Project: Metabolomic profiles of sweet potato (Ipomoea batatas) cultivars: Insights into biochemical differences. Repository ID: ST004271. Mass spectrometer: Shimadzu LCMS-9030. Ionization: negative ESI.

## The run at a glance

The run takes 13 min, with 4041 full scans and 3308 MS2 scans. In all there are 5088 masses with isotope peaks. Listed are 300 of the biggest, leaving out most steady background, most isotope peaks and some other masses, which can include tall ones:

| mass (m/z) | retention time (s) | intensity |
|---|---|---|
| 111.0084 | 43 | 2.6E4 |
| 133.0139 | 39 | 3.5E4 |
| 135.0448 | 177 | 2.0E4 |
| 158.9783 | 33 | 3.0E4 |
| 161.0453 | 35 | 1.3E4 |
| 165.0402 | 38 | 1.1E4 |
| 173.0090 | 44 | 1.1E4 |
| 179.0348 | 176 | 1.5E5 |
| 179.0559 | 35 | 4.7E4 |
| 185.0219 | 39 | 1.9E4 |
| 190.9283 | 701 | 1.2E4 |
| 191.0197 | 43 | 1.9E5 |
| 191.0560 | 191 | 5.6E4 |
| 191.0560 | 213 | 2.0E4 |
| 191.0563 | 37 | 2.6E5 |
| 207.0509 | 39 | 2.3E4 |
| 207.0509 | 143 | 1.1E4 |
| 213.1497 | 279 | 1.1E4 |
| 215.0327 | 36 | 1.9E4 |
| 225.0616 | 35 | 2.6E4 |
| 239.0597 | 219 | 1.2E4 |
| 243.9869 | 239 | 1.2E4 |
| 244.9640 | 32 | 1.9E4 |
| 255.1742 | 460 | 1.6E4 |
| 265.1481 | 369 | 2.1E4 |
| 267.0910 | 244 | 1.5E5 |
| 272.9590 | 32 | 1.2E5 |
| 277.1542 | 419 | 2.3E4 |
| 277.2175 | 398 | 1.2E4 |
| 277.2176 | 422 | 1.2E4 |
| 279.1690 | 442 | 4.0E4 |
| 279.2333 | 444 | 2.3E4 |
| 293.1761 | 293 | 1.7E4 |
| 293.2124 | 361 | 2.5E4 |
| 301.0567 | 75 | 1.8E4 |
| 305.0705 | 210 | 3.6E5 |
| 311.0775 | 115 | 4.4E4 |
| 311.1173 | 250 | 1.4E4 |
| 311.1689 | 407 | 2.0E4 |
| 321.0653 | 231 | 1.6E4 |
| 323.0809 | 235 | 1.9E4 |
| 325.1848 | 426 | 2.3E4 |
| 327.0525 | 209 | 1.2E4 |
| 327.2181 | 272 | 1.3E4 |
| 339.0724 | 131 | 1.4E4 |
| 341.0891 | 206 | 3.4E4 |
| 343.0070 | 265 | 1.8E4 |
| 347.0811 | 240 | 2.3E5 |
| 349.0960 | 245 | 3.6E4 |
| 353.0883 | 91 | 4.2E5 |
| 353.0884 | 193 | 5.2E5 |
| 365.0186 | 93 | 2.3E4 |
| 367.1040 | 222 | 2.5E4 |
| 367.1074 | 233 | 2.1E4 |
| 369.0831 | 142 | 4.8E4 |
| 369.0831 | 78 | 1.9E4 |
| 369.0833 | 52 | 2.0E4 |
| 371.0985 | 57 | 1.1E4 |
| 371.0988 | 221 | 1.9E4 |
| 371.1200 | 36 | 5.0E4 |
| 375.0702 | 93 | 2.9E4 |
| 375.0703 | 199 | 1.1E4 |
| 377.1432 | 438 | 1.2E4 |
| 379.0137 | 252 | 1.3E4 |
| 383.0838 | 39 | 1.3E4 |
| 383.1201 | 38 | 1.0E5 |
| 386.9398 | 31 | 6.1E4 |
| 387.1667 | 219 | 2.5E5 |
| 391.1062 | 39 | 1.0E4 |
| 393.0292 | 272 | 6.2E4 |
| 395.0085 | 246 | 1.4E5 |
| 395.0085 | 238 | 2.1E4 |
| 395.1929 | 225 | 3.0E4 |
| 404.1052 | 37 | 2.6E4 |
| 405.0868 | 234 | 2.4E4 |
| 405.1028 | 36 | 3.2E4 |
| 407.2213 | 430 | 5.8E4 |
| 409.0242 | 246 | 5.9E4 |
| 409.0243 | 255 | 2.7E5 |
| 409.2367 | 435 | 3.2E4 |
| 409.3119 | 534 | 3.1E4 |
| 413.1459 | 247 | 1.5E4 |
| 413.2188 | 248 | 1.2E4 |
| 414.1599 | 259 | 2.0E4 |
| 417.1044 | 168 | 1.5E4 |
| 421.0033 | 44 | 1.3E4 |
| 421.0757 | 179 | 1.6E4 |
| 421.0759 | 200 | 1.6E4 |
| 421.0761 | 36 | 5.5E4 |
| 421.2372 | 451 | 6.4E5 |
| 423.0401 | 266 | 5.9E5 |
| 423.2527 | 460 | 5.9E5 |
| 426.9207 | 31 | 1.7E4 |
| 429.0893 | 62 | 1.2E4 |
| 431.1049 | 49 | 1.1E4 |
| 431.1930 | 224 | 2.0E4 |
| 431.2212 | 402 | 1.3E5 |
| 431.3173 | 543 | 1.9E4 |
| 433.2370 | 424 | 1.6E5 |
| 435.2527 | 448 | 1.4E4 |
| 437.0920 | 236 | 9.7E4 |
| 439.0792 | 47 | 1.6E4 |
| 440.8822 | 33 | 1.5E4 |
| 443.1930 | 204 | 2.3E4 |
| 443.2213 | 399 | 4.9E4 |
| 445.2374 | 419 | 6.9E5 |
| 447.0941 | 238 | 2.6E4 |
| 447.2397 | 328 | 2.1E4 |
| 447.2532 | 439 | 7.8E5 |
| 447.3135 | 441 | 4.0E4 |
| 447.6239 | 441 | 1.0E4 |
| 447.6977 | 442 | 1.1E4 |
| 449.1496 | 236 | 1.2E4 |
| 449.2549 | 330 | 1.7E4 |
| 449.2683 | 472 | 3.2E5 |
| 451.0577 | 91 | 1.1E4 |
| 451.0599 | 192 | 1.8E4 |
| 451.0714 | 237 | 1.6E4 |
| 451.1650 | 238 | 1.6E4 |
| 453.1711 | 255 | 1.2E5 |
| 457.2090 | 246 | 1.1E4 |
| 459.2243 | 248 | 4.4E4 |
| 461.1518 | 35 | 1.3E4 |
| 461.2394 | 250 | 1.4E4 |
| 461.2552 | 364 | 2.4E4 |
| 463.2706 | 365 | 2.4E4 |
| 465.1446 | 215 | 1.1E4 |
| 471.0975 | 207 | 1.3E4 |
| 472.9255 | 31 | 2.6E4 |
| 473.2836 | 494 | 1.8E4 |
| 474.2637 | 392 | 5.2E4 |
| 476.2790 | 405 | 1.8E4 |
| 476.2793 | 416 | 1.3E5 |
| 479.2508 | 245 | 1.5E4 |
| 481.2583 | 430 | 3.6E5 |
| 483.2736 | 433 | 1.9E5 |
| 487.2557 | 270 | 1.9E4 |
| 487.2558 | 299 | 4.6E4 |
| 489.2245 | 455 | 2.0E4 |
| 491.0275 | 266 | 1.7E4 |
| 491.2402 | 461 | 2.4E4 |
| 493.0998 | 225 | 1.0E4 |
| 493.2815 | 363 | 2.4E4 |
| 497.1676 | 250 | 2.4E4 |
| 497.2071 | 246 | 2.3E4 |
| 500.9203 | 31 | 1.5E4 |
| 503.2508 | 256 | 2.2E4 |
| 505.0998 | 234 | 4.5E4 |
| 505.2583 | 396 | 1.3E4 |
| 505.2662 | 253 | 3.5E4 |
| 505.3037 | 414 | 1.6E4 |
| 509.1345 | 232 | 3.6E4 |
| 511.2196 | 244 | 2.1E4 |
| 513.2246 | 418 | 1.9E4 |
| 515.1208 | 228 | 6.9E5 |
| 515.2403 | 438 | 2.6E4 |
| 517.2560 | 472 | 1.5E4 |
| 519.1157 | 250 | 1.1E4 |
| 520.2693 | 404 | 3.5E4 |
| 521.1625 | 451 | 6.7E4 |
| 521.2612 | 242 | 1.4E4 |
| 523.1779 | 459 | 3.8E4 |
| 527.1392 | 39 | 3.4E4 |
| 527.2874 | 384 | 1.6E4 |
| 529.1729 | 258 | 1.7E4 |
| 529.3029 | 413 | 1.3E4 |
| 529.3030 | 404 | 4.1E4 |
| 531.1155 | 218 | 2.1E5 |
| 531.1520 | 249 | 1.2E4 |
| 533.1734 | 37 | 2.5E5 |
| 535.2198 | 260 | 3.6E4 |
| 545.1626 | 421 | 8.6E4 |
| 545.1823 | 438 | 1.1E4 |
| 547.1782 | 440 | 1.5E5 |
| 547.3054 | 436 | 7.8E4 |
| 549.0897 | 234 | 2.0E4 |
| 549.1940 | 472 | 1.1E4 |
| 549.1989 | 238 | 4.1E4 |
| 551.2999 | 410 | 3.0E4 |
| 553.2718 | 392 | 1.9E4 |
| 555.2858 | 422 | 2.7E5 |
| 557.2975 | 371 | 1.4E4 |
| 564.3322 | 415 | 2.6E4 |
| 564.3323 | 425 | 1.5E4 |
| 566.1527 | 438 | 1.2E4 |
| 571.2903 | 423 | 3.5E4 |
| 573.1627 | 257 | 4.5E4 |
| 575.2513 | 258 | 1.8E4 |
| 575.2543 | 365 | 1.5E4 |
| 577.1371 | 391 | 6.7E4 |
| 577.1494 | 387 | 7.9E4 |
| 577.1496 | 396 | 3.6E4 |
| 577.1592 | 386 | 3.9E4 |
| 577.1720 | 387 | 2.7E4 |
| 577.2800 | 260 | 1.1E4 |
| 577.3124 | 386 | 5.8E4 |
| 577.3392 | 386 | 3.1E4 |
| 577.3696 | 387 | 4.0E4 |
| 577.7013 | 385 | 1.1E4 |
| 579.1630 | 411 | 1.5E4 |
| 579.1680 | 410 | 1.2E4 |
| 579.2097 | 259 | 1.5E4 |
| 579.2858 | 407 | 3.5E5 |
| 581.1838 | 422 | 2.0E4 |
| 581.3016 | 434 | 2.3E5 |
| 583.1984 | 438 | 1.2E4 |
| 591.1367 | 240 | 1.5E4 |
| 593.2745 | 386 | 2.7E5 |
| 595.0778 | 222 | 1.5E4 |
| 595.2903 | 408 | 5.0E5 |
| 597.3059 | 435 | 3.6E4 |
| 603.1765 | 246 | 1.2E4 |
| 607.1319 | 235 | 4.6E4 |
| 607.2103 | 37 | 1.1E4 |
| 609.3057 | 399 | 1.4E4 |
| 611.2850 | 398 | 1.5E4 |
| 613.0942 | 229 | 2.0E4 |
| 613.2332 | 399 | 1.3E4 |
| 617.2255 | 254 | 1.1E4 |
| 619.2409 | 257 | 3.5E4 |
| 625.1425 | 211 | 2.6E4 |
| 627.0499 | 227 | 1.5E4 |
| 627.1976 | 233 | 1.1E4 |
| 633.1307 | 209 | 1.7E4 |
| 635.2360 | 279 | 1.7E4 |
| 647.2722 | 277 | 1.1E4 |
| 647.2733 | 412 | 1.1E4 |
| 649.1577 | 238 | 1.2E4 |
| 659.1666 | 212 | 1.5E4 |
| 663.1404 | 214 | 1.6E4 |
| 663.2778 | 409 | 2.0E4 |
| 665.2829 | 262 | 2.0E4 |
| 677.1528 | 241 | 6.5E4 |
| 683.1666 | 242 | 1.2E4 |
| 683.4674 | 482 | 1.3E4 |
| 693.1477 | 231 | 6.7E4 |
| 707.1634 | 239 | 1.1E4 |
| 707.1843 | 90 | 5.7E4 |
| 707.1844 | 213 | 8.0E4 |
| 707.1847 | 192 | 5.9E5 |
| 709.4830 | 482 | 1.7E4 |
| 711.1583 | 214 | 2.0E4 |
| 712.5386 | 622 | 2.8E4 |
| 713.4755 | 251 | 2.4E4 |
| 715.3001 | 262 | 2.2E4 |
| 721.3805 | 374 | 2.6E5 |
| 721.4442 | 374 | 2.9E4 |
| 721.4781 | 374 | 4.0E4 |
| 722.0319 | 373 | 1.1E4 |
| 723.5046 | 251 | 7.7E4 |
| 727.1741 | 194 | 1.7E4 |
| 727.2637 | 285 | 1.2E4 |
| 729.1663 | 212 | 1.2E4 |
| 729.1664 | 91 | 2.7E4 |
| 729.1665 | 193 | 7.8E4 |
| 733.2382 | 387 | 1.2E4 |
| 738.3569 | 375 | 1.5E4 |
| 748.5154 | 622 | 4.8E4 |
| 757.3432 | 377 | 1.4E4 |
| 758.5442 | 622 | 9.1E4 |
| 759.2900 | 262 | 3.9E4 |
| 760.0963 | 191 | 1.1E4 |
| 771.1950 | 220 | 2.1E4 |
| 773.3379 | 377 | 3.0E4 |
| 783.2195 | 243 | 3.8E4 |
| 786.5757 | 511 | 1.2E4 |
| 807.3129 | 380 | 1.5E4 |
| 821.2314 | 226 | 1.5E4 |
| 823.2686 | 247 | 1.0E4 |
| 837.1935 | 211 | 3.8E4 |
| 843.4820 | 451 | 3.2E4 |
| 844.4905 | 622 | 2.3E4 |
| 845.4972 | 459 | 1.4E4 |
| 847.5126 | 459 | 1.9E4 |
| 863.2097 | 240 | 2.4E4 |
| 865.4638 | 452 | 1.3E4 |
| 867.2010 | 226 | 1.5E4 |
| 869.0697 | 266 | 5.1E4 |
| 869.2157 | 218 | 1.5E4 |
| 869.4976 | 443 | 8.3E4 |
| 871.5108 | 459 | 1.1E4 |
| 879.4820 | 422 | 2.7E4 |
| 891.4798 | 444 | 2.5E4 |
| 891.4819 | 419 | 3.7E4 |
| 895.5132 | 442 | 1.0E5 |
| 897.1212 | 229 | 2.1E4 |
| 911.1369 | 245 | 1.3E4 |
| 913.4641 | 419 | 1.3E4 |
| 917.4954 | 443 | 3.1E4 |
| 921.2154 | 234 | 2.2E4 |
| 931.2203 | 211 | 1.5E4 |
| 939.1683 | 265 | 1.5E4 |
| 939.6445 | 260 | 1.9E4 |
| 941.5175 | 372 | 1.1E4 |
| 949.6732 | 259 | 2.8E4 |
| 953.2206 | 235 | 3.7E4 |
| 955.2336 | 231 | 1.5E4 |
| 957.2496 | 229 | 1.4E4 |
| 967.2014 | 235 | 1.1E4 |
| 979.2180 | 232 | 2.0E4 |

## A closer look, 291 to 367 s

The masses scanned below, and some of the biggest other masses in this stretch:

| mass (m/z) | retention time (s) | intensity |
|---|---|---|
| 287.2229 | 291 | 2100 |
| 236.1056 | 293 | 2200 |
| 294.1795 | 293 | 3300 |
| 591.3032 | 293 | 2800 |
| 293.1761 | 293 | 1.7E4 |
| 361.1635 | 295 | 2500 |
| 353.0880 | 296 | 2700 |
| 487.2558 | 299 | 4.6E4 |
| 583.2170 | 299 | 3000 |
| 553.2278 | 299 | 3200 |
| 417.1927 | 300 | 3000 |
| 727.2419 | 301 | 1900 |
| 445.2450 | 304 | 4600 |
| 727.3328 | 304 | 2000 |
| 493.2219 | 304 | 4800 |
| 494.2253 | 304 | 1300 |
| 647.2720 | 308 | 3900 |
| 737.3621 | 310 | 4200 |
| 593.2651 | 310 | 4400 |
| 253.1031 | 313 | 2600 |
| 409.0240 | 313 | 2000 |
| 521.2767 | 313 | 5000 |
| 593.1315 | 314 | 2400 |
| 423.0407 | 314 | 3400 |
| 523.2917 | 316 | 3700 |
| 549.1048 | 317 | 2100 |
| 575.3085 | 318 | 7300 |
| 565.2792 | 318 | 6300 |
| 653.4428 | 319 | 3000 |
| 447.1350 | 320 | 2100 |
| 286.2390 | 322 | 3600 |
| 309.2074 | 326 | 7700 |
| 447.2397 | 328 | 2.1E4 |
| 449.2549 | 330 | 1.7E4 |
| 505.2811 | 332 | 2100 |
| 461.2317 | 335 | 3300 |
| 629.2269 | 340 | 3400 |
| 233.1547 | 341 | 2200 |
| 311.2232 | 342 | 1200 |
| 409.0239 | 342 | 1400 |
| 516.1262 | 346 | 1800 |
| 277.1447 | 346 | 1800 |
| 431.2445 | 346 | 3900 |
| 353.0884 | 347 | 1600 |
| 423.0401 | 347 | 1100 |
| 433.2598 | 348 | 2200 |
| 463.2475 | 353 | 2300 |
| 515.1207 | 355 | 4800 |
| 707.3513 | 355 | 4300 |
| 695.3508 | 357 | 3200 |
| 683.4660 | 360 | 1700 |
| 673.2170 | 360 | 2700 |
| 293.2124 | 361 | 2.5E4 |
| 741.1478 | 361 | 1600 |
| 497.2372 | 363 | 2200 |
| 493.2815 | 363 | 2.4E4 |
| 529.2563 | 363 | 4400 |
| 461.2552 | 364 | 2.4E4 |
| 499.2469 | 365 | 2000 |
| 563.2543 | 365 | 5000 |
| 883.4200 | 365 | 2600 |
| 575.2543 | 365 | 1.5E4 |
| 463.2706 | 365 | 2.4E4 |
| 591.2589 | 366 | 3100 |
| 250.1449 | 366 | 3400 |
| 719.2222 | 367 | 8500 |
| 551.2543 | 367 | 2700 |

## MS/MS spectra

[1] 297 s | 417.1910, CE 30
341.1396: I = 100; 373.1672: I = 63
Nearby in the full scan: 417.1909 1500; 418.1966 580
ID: The ion is C23H29O7-. This scan alone may not settle the call.
Annotated peaks: 341.1396 C20H21O5- loss of C3H8O2

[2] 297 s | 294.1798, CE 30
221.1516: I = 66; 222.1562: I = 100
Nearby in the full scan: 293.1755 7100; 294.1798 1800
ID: The ion is C17H25O4-. What was isolated is the M+1 isotope of that ion.

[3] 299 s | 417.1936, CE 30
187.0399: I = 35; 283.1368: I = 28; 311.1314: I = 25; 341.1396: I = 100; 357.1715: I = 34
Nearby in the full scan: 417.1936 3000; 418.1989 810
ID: The ion is C23H29O7-. This scan alone may not settle the call.
Annotated peaks: 187.0399 C11H7O3- | 341.1396 C20H21O5- loss of C3H8O2 | 357.1715 C21H25O5- loss of C2H4O2

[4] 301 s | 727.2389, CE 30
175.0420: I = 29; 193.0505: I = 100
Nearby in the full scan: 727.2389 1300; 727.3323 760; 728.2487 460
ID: Likely formula C40H40O13 ([M-H]-, ion C40H39O13-). This scan alone may not settle the call.
Annotated peaks: 193.0505 C10H9O4-

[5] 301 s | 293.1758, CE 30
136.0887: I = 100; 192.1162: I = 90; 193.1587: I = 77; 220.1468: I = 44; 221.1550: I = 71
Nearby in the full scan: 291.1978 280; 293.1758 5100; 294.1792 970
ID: Tentatively CC(C)(C)C1=CC(O)(CCC(=O)O)C=C(C(C)(C)C)C1=O (C17H26O4, [M-H]-).
Annotated peaks: 136.0887 C9H12O-• | 192.1162 C12H16O2-• | 193.1587 C13H21O- loss of C4H4O3 | 220.1468 C14H20O2-• | 221.1550 C14H21O2- loss of C3H4O2
Possible structures for C17H26O4 [M-H]- (probability): CC(C)(C)C1=CC(O)(CCC(=O)O)C=C(C(C)(C)C)C1=O 62% | 2-(3,5-ditert-butyl-4-hydroxyphenoxy)propanoic acid, CC(Oc1cc(C(C)(C)C)c(O)c(C(C)(C)C)c1)C(=O)O 7% | other 31%

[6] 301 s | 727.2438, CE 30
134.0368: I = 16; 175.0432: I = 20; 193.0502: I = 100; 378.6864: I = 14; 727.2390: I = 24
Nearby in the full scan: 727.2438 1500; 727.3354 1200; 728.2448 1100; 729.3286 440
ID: Likely formula C40H40O13 ([M-H]-, ion C40H39O13-). This scan alone may not settle the call.
Annotated peaks: 134.0368 C8H6O2-• | 193.0502 C10H9O4- | 727.2390 C40H39O13- (precursor)

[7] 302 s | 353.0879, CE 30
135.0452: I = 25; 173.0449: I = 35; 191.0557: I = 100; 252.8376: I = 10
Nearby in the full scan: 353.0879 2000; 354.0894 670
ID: Likely Chlorogenic Acid, O=C(C=Cc1ccc(O)c(O)c1)OC1CC(O)(C(=O)O)CC(O)C1O (C16H18O9, [M-H]-).
Annotated peaks: 135.0452 C8H7O2- | 173.0449 C7H9O5- loss of C9H8O4 | 191.0557 C7H11O6- quinate
Possible structures for C16H18O9 [M-H]- (probability): Chlorogenic Acid, O=C(C=Cc1ccc(O)c(O)c1)OC1CC(O)(C(=O)O)CC(O)C1O 86% | other 14%

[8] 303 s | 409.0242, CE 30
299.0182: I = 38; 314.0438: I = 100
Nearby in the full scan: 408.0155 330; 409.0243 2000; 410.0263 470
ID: Likely formula C17H14O10S ([M-H]-, ion C17H13O10S-).
Annotated peaks: 314.0438 C16H10O7-•

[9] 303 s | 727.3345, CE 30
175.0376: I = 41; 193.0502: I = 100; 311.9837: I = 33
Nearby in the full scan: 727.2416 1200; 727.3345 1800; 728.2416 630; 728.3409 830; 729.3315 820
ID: Ion formula probably C39H51O13-.
Annotated peaks: 193.0502 C10H9O4-

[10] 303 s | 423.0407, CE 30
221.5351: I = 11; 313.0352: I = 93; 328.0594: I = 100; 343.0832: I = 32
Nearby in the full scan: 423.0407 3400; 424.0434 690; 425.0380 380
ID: Likely formula C18H16O10S ([M-H]-, ion C18H15O10S-).
Annotated peaks: 313.0352 C16H9O7- loss of C2H6O3S | 328.0594 C17H12O7-• | 343.0832 C18H15O7- loss of SO3
Possible structures for C18H16O10S [M-H]- (probability): Mikanin 3-O-sulfate, COc1ccc(-c2oc3cc(OC)c(OC)c(O)c3c(=O)c2OS(=O)(=O)O)cc1 6% | Quercetin 7,3',4'-trimethyl ether 3-sulfate, COc1cc(O)c2c(=O)c(OS(=O)(=O)O)c(-c3ccc(OC)c(OC)c3)oc2c1 4% | COc1ccc(-c2oc3cc(OS(=O)(=O)O)c(OC)c(O)c3c(=O)c2OC)cc1 (in silico) 4% | other 86%

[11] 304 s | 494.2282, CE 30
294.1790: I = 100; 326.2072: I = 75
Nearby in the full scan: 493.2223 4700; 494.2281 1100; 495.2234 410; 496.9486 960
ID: Ion formula probably C25H31F3N3O4-.

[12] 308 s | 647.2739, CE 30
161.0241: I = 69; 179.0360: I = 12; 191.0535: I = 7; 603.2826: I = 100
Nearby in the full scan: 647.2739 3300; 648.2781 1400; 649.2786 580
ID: Likely formula C33H44O13 ([M-H]-, ion C33H43O13-).
Annotated peaks: 161.0241 C9H5O3- | 603.2826 C32H43O11- loss of CO2

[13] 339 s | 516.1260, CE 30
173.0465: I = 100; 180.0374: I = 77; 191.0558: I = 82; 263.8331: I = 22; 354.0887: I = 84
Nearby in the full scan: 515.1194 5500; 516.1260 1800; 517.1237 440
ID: Ion formula probably C25H23O12-. What was isolated is the M+1 isotope of that ion.

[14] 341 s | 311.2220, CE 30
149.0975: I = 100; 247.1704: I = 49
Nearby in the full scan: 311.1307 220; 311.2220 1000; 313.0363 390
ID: The ion is C18H31O4-. This scan alone may not settle the call.
Annotated peaks: 149.0975 C10H13O- loss of C8H18O3 | 247.1704 C16H23O2-

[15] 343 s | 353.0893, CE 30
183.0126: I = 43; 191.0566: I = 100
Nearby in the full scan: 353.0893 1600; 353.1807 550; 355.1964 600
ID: Likely Chlorogenic Acid, O=C(C=Cc1ccc(O)c(O)c1)OC1CC(O)(C(=O)O)CC(O)C1O (C16H18O9, [M-H]-).
Annotated peaks: 191.0566 C7H11O6- quinate
Possible structures for C16H18O9 [M-H]- (probability): Chlorogenic Acid, O=C(C=Cc1ccc(O)c(O)c1)OC1CC(O)(C(=O)O)CC(O)C1O 77% | other 23%

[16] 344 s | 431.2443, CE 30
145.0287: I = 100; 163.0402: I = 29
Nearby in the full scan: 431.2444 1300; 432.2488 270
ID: The ion is C25H35O6-. This scan alone may not settle the call.
Annotated peaks: 145.0287 C9H5O2- | 163.0402 C9H7O3-

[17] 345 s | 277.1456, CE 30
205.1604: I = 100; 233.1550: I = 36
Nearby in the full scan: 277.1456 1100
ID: Likely formula C16H22O4 ([M-H]-, ion C16H21O4-).
Annotated peaks: 205.1604 C14H21O- loss of C2O3 | 233.1550 C15H21O2- loss of CO2
Possible structures for C16H22O4 [M-H]- (probability): CC1(C)CCCC2(C)C3C(=CCC12)C(=O)OC3OC=O 12% | Octyl hydrogen phthalate, CCCCCCCCOC(=O)c1ccccc1C(=O)O 3% | CC1=C(C(=O)C(=O)O)C(C)(C=O)CC2CC(C)(C)CC12 3% | other 82%

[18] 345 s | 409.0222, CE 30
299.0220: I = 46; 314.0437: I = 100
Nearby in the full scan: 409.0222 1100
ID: Likely formula C17H14O10S ([M-H]-, ion C17H13O10S-).
Annotated peaks: 314.0437 C16H10O7-•

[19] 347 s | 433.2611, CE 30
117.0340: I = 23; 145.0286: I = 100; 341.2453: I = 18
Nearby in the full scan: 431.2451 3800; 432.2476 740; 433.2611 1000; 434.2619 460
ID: Ion formula probably C25H37O6-.
Annotated peaks: 117.0340 C8H5O- | 145.0286 C9H5O2-

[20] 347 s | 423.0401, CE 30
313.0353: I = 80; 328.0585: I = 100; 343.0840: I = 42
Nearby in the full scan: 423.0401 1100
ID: Likely formula C18H16O10S ([M-H]-, ion C18H15O10S-).
Annotated peaks: 313.0353 C16H9O7- loss of C2H6O3S | 328.0585 C17H12O7-•
Possible structures for C18H16O10S [M-H]- (probability): Mikanin 3-O-sulfate, COc1ccc(-c2oc3cc(OC)c(OC)c(O)c3c(=O)c2OS(=O)(=O)O)cc1 6% | Quercetin 7,3',4'-trimethyl ether 3-sulfate, COc1cc(O)c2c(=O)c(OS(=O)(=O)O)c(-c3ccc(OC)c(OC)c3)oc2c1 4% | COc1ccc(-c2oc3cc(OS(=O)(=O)O)c(OC)c(O)c3c(=O)c2OC)cc1 (in silico) 4% | other 86%

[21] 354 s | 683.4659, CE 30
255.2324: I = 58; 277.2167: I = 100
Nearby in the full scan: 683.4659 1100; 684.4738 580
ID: Likely formula C38H69O8P ([M-H]-, ion C38H68O8P-).
Annotated peaks: 255.2324 C16H31O2- | 277.2167 C18H29O2-
Possible structures for C38H69O8P [M-H]- (probability): CCCCCC=CCC=CCC=CCCCCC(=O)OC(COC(=O)CCCCCCCCCCCCCCC)COP(=O)(O)OC (in silico) 10% | CCC=CCC=CCC=CCCCCCCCC(=O)OCC(COP(=O)(O)OC)OC(=O)CCCCCCCCCCCCCCC (in silico) 7% | other 83%

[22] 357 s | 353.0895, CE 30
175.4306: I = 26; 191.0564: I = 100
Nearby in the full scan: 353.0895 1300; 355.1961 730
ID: [M-H]- of C16H18O9; probably Chlorogenic Acid, O=C(C=Cc1ccc(O)c(O)c1)OC1CC(O)(C(=O)O)CC(O)C1O or a near isomer. This scan alone may not settle the call.
Annotated peaks: 191.0564 C7H11O6- loss of C9H6O3
Possible structures for C16H18O9 [M-H]- (probability): Chlorogenic Acid, O=C(C=Cc1ccc(O)c(O)c1)OC1CC(O)(C(=O)O)CC(O)C1O 19% | other 81%

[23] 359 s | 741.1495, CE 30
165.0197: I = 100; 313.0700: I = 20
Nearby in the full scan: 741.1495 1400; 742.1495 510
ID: Tentatively O=C(O)c1ccc(C(=O)OCCOC(=O)c2ccc(C(=O)OCCOC(=O)c3ccc(C(=O)OCCOC(=O)c4ccc(C(=O)O)cc4)cc3)cc2)cc1 (C38H30O16, [M-H]-). This scan alone may not settle the call.
Annotated peaks: 165.0197 C8H5O4-
Possible structures for C38H30O16 [M-H]- (probability): O=C(O)c1ccc(C(=O)OCCOC(=O)c2ccc(C(=O)OCCOC(=O)c3ccc(C(=O)OCCOC(=O)c4ccc(C(=O)O)cc4)cc3)cc2)cc1 51% | other 49%

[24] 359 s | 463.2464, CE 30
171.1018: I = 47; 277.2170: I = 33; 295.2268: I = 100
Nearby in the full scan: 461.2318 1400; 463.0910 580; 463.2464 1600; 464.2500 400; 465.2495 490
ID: Ion formula probably C22H37O10-. What was isolated is the M+2 isotope of that ion.

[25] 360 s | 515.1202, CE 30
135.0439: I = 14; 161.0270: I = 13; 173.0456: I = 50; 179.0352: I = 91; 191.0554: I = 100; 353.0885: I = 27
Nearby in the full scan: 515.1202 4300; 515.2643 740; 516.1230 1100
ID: Likely 3,4-di-O-caffeoylquinic acid, O=C(C=Cc1ccc(O)c(O)c1)OC1CC(O)(C(=O)O)CC(O)C1OC(=O)C=Cc1ccc(O)c(O)c1 (C25H24O12, [M-H]-).
Annotated peaks: 173.0456 C7H9O5- | 179.0352 C9H7O4- caffeate | 191.0554 C7H11O6- quinate | 353.0885 C16H17O9- loss of C9H6O3
Possible structures for C25H24O12 [M-H]- (probability): 3,4-di-O-caffeoylquinic acid, O=C(C=Cc1ccc(O)c(O)c1)OC1CC(O)(C(=O)O)CC(O)C1OC(=O)C=Cc1ccc(O)c(O)c1 70% | Isochlorogenic acid A, O=C(C=Cc1ccc(O)c(O)c1)OC1CC(O)(C(=O)O)CC(OC(=O)C=Cc2ccc(O)c(O)c2)C1O 5% | other 25%

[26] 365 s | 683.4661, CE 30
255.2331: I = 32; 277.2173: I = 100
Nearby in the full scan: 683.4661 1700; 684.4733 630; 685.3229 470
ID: Likely formula C38H69O8P ([M-H]-, ion C38H68O8P-). Likely class: Glycerophospholipids.
Annotated peaks: 255.2331 C16H31O2- | 277.2173 C18H29O2-
Possible structures for C38H69O8P [M-H]- (probability): CCC=CCC=CCC=CCCCCCCCC(=O)OC(COC(=O)CCCCCCCCCCCCCCC)COP(=O)(O)OC 28% | CCC=CCC=CCC=CCCCCCCCC(=O)OCC(COP(=O)(O)OC)OC(=O)CCCCCCCCCCCCCCC (in silico) 4% | other 68%

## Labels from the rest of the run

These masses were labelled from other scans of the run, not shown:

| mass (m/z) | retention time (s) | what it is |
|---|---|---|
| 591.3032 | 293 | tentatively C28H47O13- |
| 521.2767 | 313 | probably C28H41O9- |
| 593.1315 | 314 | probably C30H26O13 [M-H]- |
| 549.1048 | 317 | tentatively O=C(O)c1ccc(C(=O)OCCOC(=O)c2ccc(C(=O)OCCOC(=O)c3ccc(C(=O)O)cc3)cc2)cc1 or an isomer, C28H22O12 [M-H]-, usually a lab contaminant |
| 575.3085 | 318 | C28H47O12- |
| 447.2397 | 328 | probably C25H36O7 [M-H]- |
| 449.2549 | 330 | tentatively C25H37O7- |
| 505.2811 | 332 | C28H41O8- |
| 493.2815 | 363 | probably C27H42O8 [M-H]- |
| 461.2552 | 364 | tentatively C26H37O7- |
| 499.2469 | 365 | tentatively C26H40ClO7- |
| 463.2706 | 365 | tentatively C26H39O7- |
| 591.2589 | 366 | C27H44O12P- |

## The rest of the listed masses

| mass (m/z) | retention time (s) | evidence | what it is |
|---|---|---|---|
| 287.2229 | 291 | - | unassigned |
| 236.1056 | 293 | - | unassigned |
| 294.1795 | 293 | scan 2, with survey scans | probably an isotope peak of 293.1761 |
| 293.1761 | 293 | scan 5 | tentatively CC(C)(C)C1=CC(O)(CCC(=O)O)C=C(C(C)(C)C)C1=O, C17H26O4 [M-H]-, usually a lab contaminant |
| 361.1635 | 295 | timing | probably [M-H+HCOONa]- of the molecule that gives 293.1761 (tentatively CC(C)(C)C1=CC(O)(CCC(=O)O)C=C(C(C)(C)C)C1=O), usually a lab contaminant |
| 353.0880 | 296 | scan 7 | likely Chlorogenic Acid, C16H18O9 [M-H]- |
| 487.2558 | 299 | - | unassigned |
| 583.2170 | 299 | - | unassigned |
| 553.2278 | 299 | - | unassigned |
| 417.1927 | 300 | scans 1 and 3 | probably C23H29O7- |
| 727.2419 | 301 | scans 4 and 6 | probably C40H40O13 [M-H]- |
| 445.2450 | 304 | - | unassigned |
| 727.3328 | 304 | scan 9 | tentatively C39H51O13- |
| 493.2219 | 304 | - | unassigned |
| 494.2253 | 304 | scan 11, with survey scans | probably an isotope peak of 493.2219, and not the ion that its scan alone suggests |
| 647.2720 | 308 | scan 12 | probably C33H44O13 [M-H]- |
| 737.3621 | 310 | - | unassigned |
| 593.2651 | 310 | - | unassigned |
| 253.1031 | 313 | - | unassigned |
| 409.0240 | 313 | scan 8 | probably C17H14O10S [M-H]- |
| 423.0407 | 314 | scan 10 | probably C18H16O10S [M-H]- |
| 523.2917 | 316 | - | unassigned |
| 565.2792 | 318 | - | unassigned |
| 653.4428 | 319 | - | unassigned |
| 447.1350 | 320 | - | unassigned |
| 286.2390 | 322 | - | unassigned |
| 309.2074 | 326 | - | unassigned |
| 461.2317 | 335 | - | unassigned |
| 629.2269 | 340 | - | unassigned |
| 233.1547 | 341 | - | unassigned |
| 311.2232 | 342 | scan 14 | probably C18H31O4- |
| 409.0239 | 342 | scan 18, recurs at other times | probably C17H14O10S [M-H]- (perhaps background, or a peak's tail) |
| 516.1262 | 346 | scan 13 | perhaps an isotope peak of C25H23O12- |
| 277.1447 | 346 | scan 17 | probably C16H22O4 [M-H]- |
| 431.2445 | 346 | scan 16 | probably C25H35O6- |
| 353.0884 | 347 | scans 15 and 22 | likely Chlorogenic Acid, C16H18O9 [M-H]- |
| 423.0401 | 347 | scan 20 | probably C18H16O10S [M-H]- |
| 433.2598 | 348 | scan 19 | tentatively C25H37O6- |
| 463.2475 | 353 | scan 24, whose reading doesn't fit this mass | unassigned |
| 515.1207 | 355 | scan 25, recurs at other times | likely 3,4-di-O-caffeoylquinic acid, C25H24O12 [M-H]- (perhaps background, or a peak's tail) |
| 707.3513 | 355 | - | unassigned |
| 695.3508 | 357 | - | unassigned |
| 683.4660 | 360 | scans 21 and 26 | probably C38H69O8P [M-H]- |
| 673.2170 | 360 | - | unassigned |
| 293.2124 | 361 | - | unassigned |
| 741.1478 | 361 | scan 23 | tentatively O=C(O)c1ccc(C(=O)OCCOC(=O)c2ccc(C(=O)OCCOC(=O)c3ccc(C(=O)OCCOC(=O)c4ccc(C(=O)O)cc4)cc3)cc2)cc1, C38H30O16 [M-H]-, usually a lab contaminant |
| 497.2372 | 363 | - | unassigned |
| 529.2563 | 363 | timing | probably [M+Cl]- of the molecule that gives 493.2815 (C27H42O8) |
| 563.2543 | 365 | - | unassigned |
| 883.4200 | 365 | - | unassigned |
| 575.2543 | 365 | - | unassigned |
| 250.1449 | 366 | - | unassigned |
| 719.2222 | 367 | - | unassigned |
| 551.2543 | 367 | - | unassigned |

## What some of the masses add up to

- At 293 s, 2 masses probably come from one molecule, tentatively CC(C)(C)C1=CC(O)(CCC(=O)O)C=C(C(C)(C)C)C1=O (C17H26O4), usually a lab contaminant: 293.1761 [M-H]- and 361.1635 [M-H+HCOONa]-.
- At 363 s, 2 masses probably come from one molecule, C27H42O8: 493.2815 [M-H]- and 529.2563 [M+Cl]-.